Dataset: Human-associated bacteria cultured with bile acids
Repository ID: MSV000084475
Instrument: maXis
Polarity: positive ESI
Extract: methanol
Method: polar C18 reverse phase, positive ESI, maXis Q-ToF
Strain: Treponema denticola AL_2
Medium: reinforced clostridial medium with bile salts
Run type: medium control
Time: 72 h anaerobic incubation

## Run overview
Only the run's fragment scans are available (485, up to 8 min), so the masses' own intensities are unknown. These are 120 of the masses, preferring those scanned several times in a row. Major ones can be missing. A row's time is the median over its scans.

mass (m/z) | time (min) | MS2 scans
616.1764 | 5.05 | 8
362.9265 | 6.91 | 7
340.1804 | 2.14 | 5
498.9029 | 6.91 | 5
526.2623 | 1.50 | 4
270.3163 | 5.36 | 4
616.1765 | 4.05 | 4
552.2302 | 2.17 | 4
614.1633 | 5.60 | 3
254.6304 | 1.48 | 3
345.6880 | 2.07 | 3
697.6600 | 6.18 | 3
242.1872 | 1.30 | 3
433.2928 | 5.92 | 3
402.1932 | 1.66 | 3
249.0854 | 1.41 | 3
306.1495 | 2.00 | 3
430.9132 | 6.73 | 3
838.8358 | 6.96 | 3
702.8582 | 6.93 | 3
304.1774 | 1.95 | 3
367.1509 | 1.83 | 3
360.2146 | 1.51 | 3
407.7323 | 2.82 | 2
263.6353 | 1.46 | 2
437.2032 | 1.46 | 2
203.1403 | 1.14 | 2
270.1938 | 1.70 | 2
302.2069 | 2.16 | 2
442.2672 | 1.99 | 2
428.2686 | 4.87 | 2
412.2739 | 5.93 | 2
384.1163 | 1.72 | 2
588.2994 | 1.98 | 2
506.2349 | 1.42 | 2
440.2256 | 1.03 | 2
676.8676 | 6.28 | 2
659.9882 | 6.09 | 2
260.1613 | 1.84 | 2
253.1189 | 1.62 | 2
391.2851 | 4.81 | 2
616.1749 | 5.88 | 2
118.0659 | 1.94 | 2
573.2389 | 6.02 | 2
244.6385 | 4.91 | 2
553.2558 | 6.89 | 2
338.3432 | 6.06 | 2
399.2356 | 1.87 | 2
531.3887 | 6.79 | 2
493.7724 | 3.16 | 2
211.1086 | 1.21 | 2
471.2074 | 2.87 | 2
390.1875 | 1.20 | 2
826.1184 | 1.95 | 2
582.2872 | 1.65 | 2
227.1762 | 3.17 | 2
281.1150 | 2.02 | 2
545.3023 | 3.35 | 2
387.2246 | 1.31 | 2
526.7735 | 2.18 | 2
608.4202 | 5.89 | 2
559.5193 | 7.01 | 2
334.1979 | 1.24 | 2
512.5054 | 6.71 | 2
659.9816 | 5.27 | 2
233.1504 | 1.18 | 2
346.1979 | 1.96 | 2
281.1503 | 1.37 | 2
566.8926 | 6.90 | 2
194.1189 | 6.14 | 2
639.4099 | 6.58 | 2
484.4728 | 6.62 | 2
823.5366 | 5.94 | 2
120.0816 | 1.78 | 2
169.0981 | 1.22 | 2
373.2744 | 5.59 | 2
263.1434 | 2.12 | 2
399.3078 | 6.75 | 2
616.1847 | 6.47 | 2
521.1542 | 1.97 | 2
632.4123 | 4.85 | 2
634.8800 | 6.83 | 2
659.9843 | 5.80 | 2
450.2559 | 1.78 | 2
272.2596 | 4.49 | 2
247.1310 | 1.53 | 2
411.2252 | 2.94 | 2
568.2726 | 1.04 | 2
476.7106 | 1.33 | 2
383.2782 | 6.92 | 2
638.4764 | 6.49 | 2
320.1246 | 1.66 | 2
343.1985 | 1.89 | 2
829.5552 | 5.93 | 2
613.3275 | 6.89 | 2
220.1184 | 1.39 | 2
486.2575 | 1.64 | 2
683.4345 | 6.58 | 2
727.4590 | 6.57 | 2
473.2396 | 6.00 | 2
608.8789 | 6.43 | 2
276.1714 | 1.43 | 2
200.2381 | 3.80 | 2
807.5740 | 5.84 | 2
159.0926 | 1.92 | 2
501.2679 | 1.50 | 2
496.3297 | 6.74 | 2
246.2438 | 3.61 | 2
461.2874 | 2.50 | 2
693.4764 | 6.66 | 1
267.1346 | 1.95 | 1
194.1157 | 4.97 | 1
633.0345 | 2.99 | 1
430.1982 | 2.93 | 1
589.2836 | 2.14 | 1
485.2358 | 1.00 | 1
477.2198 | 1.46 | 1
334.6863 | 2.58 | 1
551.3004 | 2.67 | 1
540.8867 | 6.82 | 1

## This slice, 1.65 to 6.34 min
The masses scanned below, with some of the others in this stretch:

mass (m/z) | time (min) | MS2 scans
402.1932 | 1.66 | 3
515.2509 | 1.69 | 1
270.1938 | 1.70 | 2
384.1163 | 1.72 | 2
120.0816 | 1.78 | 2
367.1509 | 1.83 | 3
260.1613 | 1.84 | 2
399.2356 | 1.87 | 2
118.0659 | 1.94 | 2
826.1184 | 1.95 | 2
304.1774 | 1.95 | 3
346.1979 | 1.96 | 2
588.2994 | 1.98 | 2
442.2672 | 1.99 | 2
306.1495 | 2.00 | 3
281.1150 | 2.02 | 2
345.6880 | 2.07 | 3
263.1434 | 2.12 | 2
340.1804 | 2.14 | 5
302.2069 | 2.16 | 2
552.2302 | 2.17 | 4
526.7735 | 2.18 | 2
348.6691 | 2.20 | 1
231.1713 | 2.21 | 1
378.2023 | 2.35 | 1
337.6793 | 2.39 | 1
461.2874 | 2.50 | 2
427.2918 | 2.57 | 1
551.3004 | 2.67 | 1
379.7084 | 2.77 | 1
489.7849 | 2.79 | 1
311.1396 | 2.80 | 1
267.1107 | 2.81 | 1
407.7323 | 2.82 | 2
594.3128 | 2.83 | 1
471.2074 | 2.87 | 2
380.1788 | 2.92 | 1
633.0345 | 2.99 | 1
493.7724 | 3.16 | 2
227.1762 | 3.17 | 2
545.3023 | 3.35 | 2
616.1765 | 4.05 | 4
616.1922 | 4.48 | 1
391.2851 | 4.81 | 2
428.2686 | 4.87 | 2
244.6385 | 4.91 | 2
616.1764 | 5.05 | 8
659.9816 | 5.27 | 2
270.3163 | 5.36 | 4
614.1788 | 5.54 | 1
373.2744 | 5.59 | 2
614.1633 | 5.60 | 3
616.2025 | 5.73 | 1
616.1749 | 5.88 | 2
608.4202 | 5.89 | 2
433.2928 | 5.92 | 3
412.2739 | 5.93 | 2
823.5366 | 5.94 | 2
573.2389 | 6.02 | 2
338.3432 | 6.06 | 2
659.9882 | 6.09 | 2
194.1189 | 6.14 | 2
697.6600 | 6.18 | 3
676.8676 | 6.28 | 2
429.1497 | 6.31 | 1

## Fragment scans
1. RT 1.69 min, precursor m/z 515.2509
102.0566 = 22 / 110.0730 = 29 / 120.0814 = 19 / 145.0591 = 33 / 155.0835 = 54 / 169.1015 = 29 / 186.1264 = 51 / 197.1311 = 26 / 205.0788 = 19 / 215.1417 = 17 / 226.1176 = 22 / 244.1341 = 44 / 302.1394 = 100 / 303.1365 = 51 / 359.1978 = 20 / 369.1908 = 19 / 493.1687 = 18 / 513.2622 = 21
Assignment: Mass differences fit C6H10O4 to 369.1908. Small ions: 169.1015 C13H13+, 120.0814 C8H10N+.

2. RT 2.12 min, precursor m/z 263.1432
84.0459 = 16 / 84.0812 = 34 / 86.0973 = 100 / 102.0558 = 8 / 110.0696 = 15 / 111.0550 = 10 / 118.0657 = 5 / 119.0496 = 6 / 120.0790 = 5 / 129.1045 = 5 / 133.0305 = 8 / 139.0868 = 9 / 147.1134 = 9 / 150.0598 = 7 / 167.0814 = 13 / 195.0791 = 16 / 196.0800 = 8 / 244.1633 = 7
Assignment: Likely formula C11H22N2O3S ([M+H]+, ion C11H23N2O3S+). Confidence 0.77.
Assigned peaks: 84.0812 = C5H10N+ loss of C6H13NO3S | 86.0973 = C5H12N+ loss of C6H11NO3S | 102.0558 = C4H8NO2+ loss of C7H15NOS | 111.0550 = C5H7N2O+ | 118.0657 = C8H8N+ | 119.0496 = C8H7O+ | 139.0868 = C7H11N2O+ | 147.1134 = C6H15N2O2+ loss of C5H8OS | 167.0814 = C8H11N2O2+ | 195.0791 = C6H15N2O3S+ loss of C5H8 | 196.0800 = C10H14NOS+

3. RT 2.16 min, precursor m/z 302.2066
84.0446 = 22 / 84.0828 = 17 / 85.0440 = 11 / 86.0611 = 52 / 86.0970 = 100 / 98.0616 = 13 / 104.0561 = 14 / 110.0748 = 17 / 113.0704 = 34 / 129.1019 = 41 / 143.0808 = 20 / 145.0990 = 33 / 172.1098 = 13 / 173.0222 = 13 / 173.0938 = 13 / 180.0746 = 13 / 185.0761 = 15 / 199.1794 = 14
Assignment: Tentative composition C14H28N3O4+. This scan alone may not settle the call. Confidence 0.87.
Assigned peaks: 84.0446 = C4H6NO+ | 86.0970 = C5H12N+ | 113.0704 = C5H9N2O+ loss of C9H19NO3 | 129.1019 = C6H13N2O+ loss of C8H15NO3 | 143.0808 = C6H11N2O2+ loss of C8H17NO2 | 199.1794 = C11H23N2O+ loss of C3H5NO3
Possible structures for C14H27N3O4 [M+H]+ (probability): Ile-Gly-Ile, CCC(C)C(N)C(=O)NCC(=O)NC(C(=O)O)C(C)CC, p=0.12 | Ile-Leu-Gly, CCC(C)C(N)C(=O)NC(CC(C)C)C(=O)NCC(=O)O, p=0.05 | Ile-Ile-Gly, CCC(C)C(N)C(=O)NC(C(=O)NCC(=O)O)C(C)CC, p=0.05 | Leu-Ile-Gly, CCC(C)C(NC(=O)C(N)CC(C)C)C(=O)NCC(=O)O, p=0.04 | something else, p=0.74

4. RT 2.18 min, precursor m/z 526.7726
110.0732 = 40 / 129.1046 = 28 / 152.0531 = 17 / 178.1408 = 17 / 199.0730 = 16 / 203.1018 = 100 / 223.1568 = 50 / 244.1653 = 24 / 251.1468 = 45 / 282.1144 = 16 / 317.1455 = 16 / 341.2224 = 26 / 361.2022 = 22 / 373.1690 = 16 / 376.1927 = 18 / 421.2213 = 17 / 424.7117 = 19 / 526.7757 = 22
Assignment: Unassigned.

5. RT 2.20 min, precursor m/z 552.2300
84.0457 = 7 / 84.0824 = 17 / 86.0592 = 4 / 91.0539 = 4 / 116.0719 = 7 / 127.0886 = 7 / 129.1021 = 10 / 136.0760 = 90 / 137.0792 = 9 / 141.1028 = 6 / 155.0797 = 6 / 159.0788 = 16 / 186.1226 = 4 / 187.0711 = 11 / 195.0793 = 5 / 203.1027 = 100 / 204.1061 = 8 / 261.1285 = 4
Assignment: Tentatively CC(NC(=O)C(N)CC(=O)O)C(=O)NC(Cc1ccc(O)cc1)C(=O)N1CCCC1C(=O)NC(CO)C(=O)O or a related isomer (C24H33N5O10, [M+H]+). Confidence 0.51. Class: Polypeptides.
Assigned peaks: 86.0592 = C4H8NO+ | 91.0539 = C7H7+ | 129.1021 = C6H13N2O+ | 136.0760 = C8H10NO+ | 141.1028 = C7H13N2O+ | 159.0788 = C9H9N3+• | 187.0711 = C7H11N2O4+ | 203.1027 = C8H15N2O4+
Possible structures for C24H33N5O10 [M+H]+ (probability): CC(NC(=O)C(N)CC(=O)O)C(=O)NC(Cc1ccc(O)cc1)C(=O)N1CCCC1C(=O)NC(CO)C(=O)O, p=0.07 | NCC(=O)NC(CCC(=O)O)C(=O)NC(Cc1ccc(O)cc1)C(=O)N1CCCC1C(=O)NC(CO)C(=O)O (in silico), p=0.03 | something else, p=0.90

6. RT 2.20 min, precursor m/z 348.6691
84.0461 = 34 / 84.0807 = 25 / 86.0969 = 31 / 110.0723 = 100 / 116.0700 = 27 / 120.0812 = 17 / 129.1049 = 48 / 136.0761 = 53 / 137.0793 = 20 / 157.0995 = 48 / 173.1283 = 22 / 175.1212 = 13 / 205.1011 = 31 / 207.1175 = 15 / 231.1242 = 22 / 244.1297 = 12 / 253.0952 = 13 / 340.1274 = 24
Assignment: Small ions: 136.0761 C8H10NO+, 120.0812 C8H10N+, 116.0700 C5H10NO2+, 86.0969 C5H12N+, 84.0807 C5H10N+.

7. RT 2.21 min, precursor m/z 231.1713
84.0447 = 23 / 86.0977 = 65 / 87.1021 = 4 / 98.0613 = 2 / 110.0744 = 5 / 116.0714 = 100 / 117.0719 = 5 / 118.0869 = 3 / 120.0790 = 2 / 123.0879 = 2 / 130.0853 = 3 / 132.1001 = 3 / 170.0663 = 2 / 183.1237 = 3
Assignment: Likely formula C11H22N2O3 ([M+H]+, ion C11H23N2O3+). This scan alone may not settle the call. Confidence 0.71.
Assigned peaks: 84.0447 = C4H6NO+ loss of C7H17NO2 | 116.0714 = C5H10NO2+ loss of C6H13NO

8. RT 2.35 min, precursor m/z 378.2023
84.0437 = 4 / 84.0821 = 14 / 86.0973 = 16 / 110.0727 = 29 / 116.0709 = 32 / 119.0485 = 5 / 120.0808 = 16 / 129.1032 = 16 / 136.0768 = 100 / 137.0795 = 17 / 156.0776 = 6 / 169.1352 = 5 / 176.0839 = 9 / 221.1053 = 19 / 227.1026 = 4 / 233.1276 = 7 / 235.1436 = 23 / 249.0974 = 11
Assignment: Ion formula C19H28N3O5+; adduct and structure open. Confidence 0.98. Class: Carboxylic acids and derivatives.
Assigned peaks: 84.0437 = C4H6NO+ | 86.0973 = C5H12N+ | 116.0709 = C5H10NO2+ | 119.0485 = C8H7O+ | 120.0808 = C8H10N+ | 129.1032 = C6H13N2O+ | 156.0776 = C6H10N3O2+ | 221.1053 = C12H15NO3+• | 227.1026 = C10H15N2O4+ loss of C9H13NO | 233.1276 = C13H17N2O2+ loss of C6H11NO3 | 235.1436 = C13H19N2O2+ loss of C6H9NO3

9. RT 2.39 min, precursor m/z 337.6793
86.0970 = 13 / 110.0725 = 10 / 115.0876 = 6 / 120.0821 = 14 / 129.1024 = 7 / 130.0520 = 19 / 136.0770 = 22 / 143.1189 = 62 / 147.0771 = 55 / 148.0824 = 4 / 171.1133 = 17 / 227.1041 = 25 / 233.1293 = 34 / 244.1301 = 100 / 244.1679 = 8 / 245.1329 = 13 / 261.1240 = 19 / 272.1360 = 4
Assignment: Small ions: 129.1024 C6H13N2O+, 86.0970 C5H12N+.

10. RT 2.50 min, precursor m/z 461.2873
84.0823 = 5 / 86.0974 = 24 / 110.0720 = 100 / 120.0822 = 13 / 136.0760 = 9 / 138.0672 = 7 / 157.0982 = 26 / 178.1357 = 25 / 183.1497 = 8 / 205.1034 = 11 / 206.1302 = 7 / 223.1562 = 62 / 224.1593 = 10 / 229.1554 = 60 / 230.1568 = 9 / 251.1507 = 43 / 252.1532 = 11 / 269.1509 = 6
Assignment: Small ions: 136.0760 C8H10NO+, 86.0974 C5H12N+.

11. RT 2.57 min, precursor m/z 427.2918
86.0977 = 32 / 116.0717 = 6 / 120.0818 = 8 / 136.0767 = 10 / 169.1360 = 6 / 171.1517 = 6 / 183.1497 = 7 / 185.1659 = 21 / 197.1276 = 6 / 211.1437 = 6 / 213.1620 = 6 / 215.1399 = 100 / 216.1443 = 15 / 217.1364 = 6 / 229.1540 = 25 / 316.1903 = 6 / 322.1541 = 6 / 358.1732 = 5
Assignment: Likely formula C21H38N4O5 ([M+H]+, ion C21H39N4O5+). This scan alone may not settle the call. Confidence 0.84.
Assigned peaks: 136.0767 = C8H10NO+ | 183.1497 = C10H19N2O+ | 185.1659 = C10H21N2O+ | 197.1276 = C10H17N2O2+ | 211.1437 = C11H19N2O2+ | 215.1399 = C10H19N2O3+ | 229.1540 = C11H21N2O3+ loss of C10H18N2O2 | 316.1903 = C19H26NO3+
Possible structures for C21H38N4O5 [M+H]+ (probability): CCC(C)C(NC(=O)C(N)C(C)C)C(=O)N1CCCC1C(=O)NC(C(=O)O)C(C)C (in silico), p=0.05 | CC(C)CC(NC(=O)C(N)C(C)C)C(=O)N1CCCC1C(=O)NC(C(=O)O)C(C)C, p=0.05 | something else, p=0.90

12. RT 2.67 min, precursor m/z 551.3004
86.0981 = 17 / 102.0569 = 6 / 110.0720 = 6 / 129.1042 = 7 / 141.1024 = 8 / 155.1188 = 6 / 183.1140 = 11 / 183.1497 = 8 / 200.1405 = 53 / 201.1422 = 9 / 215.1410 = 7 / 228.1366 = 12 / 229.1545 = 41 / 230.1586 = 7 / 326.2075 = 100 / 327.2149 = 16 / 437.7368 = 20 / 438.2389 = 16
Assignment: Small ions: 155.1188 C8H15N2O+, 141.1024 C7H13N2O+.

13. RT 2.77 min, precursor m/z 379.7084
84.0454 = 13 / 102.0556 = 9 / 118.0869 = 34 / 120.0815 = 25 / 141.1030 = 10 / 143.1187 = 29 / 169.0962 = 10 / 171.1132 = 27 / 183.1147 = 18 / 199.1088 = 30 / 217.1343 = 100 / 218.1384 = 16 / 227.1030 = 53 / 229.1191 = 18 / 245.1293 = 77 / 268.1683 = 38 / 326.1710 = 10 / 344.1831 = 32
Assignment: Small ions: 143.1187 C7H15N2O+, 141.1030 C7H13N2O+, 120.0815 C8H10N+, 118.0869 C5H12NO2+, 102.0556 C4H8NO2+.

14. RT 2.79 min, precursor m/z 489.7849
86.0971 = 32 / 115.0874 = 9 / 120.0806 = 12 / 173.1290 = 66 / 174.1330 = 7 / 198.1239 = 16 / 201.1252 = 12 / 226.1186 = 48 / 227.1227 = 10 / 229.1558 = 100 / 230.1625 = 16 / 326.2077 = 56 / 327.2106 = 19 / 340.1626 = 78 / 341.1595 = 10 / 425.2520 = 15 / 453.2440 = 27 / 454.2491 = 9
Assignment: Small ions: 120.0806 C8H10N+, 115.0874 C5H11N2O+, 86.0971 C5H12N+.

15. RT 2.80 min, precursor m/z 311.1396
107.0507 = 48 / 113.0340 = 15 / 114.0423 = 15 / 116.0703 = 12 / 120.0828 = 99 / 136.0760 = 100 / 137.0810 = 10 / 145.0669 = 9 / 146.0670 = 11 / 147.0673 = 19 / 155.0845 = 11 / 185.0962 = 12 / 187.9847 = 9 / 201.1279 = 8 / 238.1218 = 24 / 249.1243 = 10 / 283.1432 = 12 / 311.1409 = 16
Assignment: Likely formula C18H18N2O3 ([M+H]+, ion C18H19N2O3+). Confidence 0.80.
Assigned peaks: 113.0340 = C4H5N2O2+ loss of C14H14O | 116.0703 = C5H10NO2+ loss of C13H9NO | 136.0760 = C8H10NO+ loss of C10H9NO2 | 147.0673 = C9H9NO+• | 185.0962 = C13H13O+ loss of C5H6N2O2 | 201.1279 = C14H17O+ loss of C4H2N2O2 | 238.1218 = C16H16NO+ loss of C2H3NO2 | 283.1432 = C17H19N2O2+ loss of CO | 311.1409 = C18H19N2O3+ (precursor)
Possible structures for C18H18N2O3 [M+H]+ (probability): cyclo(L-Tyr-Phe), O=C1NC(Cc2ccc(O)cc2)C(=O)NC1Cc1ccccc1, p=0.33 | something else, p=0.67

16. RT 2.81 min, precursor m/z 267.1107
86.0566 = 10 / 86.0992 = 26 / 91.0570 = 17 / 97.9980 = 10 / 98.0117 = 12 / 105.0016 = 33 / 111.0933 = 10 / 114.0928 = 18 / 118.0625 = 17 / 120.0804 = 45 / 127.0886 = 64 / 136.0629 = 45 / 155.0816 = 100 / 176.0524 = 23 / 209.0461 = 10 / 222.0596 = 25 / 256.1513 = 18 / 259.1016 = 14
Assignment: Tentative composition C11H15N4O4+. This scan alone may not settle the call.

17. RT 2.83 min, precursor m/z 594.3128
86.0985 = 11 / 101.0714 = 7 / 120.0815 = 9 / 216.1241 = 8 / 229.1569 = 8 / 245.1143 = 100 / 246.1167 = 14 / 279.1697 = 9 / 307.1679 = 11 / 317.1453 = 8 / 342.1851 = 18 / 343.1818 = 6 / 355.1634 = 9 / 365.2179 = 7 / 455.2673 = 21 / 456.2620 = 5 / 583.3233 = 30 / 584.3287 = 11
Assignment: Small ions: 120.0815 C8H10N+, 101.0714 C4H9N2O+.

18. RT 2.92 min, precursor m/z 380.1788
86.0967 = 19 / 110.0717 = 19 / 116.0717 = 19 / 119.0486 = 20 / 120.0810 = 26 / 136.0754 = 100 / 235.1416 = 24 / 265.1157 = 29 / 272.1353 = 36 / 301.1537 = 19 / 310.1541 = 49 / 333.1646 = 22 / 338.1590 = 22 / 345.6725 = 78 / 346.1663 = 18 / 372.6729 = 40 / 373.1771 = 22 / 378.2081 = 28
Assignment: Small ions: 120.0810 C8H10N+, 86.0967 C5H12N+.

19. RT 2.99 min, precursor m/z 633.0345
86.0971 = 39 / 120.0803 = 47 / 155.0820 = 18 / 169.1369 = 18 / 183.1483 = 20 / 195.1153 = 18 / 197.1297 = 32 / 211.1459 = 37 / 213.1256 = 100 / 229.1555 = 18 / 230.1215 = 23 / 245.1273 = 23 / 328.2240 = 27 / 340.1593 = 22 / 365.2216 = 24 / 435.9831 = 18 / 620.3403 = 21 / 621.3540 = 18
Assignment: Small ions: 120.0803 C8H10N+, 86.0971 C5H12N+.

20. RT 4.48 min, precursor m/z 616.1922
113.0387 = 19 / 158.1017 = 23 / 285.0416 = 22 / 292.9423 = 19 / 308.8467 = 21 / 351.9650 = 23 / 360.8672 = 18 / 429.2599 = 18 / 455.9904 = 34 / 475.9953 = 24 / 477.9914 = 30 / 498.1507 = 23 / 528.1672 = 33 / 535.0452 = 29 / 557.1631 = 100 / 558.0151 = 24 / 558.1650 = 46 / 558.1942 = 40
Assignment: Small ions: 113.0387 C9H5+.

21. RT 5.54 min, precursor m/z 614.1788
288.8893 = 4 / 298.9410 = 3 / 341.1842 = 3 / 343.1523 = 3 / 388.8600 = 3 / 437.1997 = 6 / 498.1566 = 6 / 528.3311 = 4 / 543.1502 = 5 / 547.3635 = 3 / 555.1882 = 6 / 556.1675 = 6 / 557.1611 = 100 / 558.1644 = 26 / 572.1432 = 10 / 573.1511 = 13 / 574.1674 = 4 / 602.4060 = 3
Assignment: Likely formula C30H27ClF3N5O4 ([M+H]+, ion C30H28ClF3N5O4+).

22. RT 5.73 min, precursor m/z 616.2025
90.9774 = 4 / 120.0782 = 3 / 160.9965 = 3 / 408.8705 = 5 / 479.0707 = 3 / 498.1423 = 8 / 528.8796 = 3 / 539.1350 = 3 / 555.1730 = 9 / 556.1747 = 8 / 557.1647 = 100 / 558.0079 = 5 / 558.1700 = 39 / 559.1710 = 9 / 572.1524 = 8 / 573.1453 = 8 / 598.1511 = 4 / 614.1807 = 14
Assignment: Tentative composition C28H35NNaO13+. This scan alone may not settle the call. Confidence 0.54.
Assigned peaks: 498.1423 = C25H24NO10+

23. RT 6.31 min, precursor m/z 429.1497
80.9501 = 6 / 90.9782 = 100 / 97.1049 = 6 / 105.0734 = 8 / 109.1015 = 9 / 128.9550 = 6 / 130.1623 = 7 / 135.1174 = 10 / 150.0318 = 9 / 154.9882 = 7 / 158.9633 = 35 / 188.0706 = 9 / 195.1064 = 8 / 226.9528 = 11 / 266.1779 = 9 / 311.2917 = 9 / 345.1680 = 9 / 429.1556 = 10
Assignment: Small ions: 135.1174 C10H15+, 109.1015 C8H13+.

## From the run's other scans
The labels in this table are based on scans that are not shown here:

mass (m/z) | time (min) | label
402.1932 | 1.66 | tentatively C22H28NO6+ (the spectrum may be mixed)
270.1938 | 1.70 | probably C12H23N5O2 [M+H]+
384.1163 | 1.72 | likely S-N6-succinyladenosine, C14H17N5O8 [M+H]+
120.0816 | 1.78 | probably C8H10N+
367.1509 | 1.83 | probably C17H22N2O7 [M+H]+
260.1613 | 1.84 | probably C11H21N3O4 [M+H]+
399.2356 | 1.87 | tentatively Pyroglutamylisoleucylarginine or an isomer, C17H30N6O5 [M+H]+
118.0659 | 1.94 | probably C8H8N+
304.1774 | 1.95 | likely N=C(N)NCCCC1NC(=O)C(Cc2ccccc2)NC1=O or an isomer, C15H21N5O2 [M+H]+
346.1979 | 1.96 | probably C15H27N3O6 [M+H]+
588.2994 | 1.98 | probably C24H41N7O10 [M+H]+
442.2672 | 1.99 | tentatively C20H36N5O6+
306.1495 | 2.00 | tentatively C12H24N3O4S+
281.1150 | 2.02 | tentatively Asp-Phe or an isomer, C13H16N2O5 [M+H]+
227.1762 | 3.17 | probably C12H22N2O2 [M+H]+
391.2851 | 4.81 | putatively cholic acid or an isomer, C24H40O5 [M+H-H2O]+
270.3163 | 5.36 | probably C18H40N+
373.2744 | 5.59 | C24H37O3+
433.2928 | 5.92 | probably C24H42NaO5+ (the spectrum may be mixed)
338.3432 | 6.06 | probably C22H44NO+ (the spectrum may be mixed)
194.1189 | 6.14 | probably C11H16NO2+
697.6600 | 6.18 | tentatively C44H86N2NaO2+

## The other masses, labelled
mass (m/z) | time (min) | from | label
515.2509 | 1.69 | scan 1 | not assigned
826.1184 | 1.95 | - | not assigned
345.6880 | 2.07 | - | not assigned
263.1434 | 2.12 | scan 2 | probably C11H22N2O3S [M+H]+
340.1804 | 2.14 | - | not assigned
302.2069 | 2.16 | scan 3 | tentatively C14H28N3O4+
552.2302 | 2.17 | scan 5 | tentatively CC(NC(=O)C(N)CC(=O)O)C(=O)NC(Cc1ccc(O)cc1)C(=O)N1CCCC1C(=O)NC(CO)C(=O)O or an isomer, C24H33N5O10 [M+H]+
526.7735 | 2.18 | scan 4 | not assigned
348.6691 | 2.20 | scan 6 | not assigned
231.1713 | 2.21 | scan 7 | probably C11H22N2O3 [M+H]+
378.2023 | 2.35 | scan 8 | C19H28N3O5+
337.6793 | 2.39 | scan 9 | not assigned
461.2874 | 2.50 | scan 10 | not assigned
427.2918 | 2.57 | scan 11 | probably C21H38N4O5 [M+H]+
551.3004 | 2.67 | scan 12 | not assigned
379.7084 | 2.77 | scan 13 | not assigned
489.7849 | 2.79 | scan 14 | not assigned
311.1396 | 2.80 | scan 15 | probably C18H18N2O3 [M+H]+
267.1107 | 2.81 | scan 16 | tentatively C11H15N4O4+
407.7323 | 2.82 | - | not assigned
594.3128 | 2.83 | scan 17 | not assigned
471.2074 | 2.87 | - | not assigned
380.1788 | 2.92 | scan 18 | not assigned
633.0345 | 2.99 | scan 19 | not assigned
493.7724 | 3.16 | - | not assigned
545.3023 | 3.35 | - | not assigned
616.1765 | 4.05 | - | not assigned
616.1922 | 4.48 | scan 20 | not assigned
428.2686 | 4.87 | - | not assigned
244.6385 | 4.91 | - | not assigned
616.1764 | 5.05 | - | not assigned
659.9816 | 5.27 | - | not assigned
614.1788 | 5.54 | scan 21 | probably C30H27ClF3N5O4 [M+H]+
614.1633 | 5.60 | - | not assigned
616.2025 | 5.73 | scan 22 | tentatively C28H35NNaO13+
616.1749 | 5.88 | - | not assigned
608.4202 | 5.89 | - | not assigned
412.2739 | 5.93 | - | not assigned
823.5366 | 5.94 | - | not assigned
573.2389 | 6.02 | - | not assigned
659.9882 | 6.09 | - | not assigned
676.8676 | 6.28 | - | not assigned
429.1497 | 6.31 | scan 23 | not assigned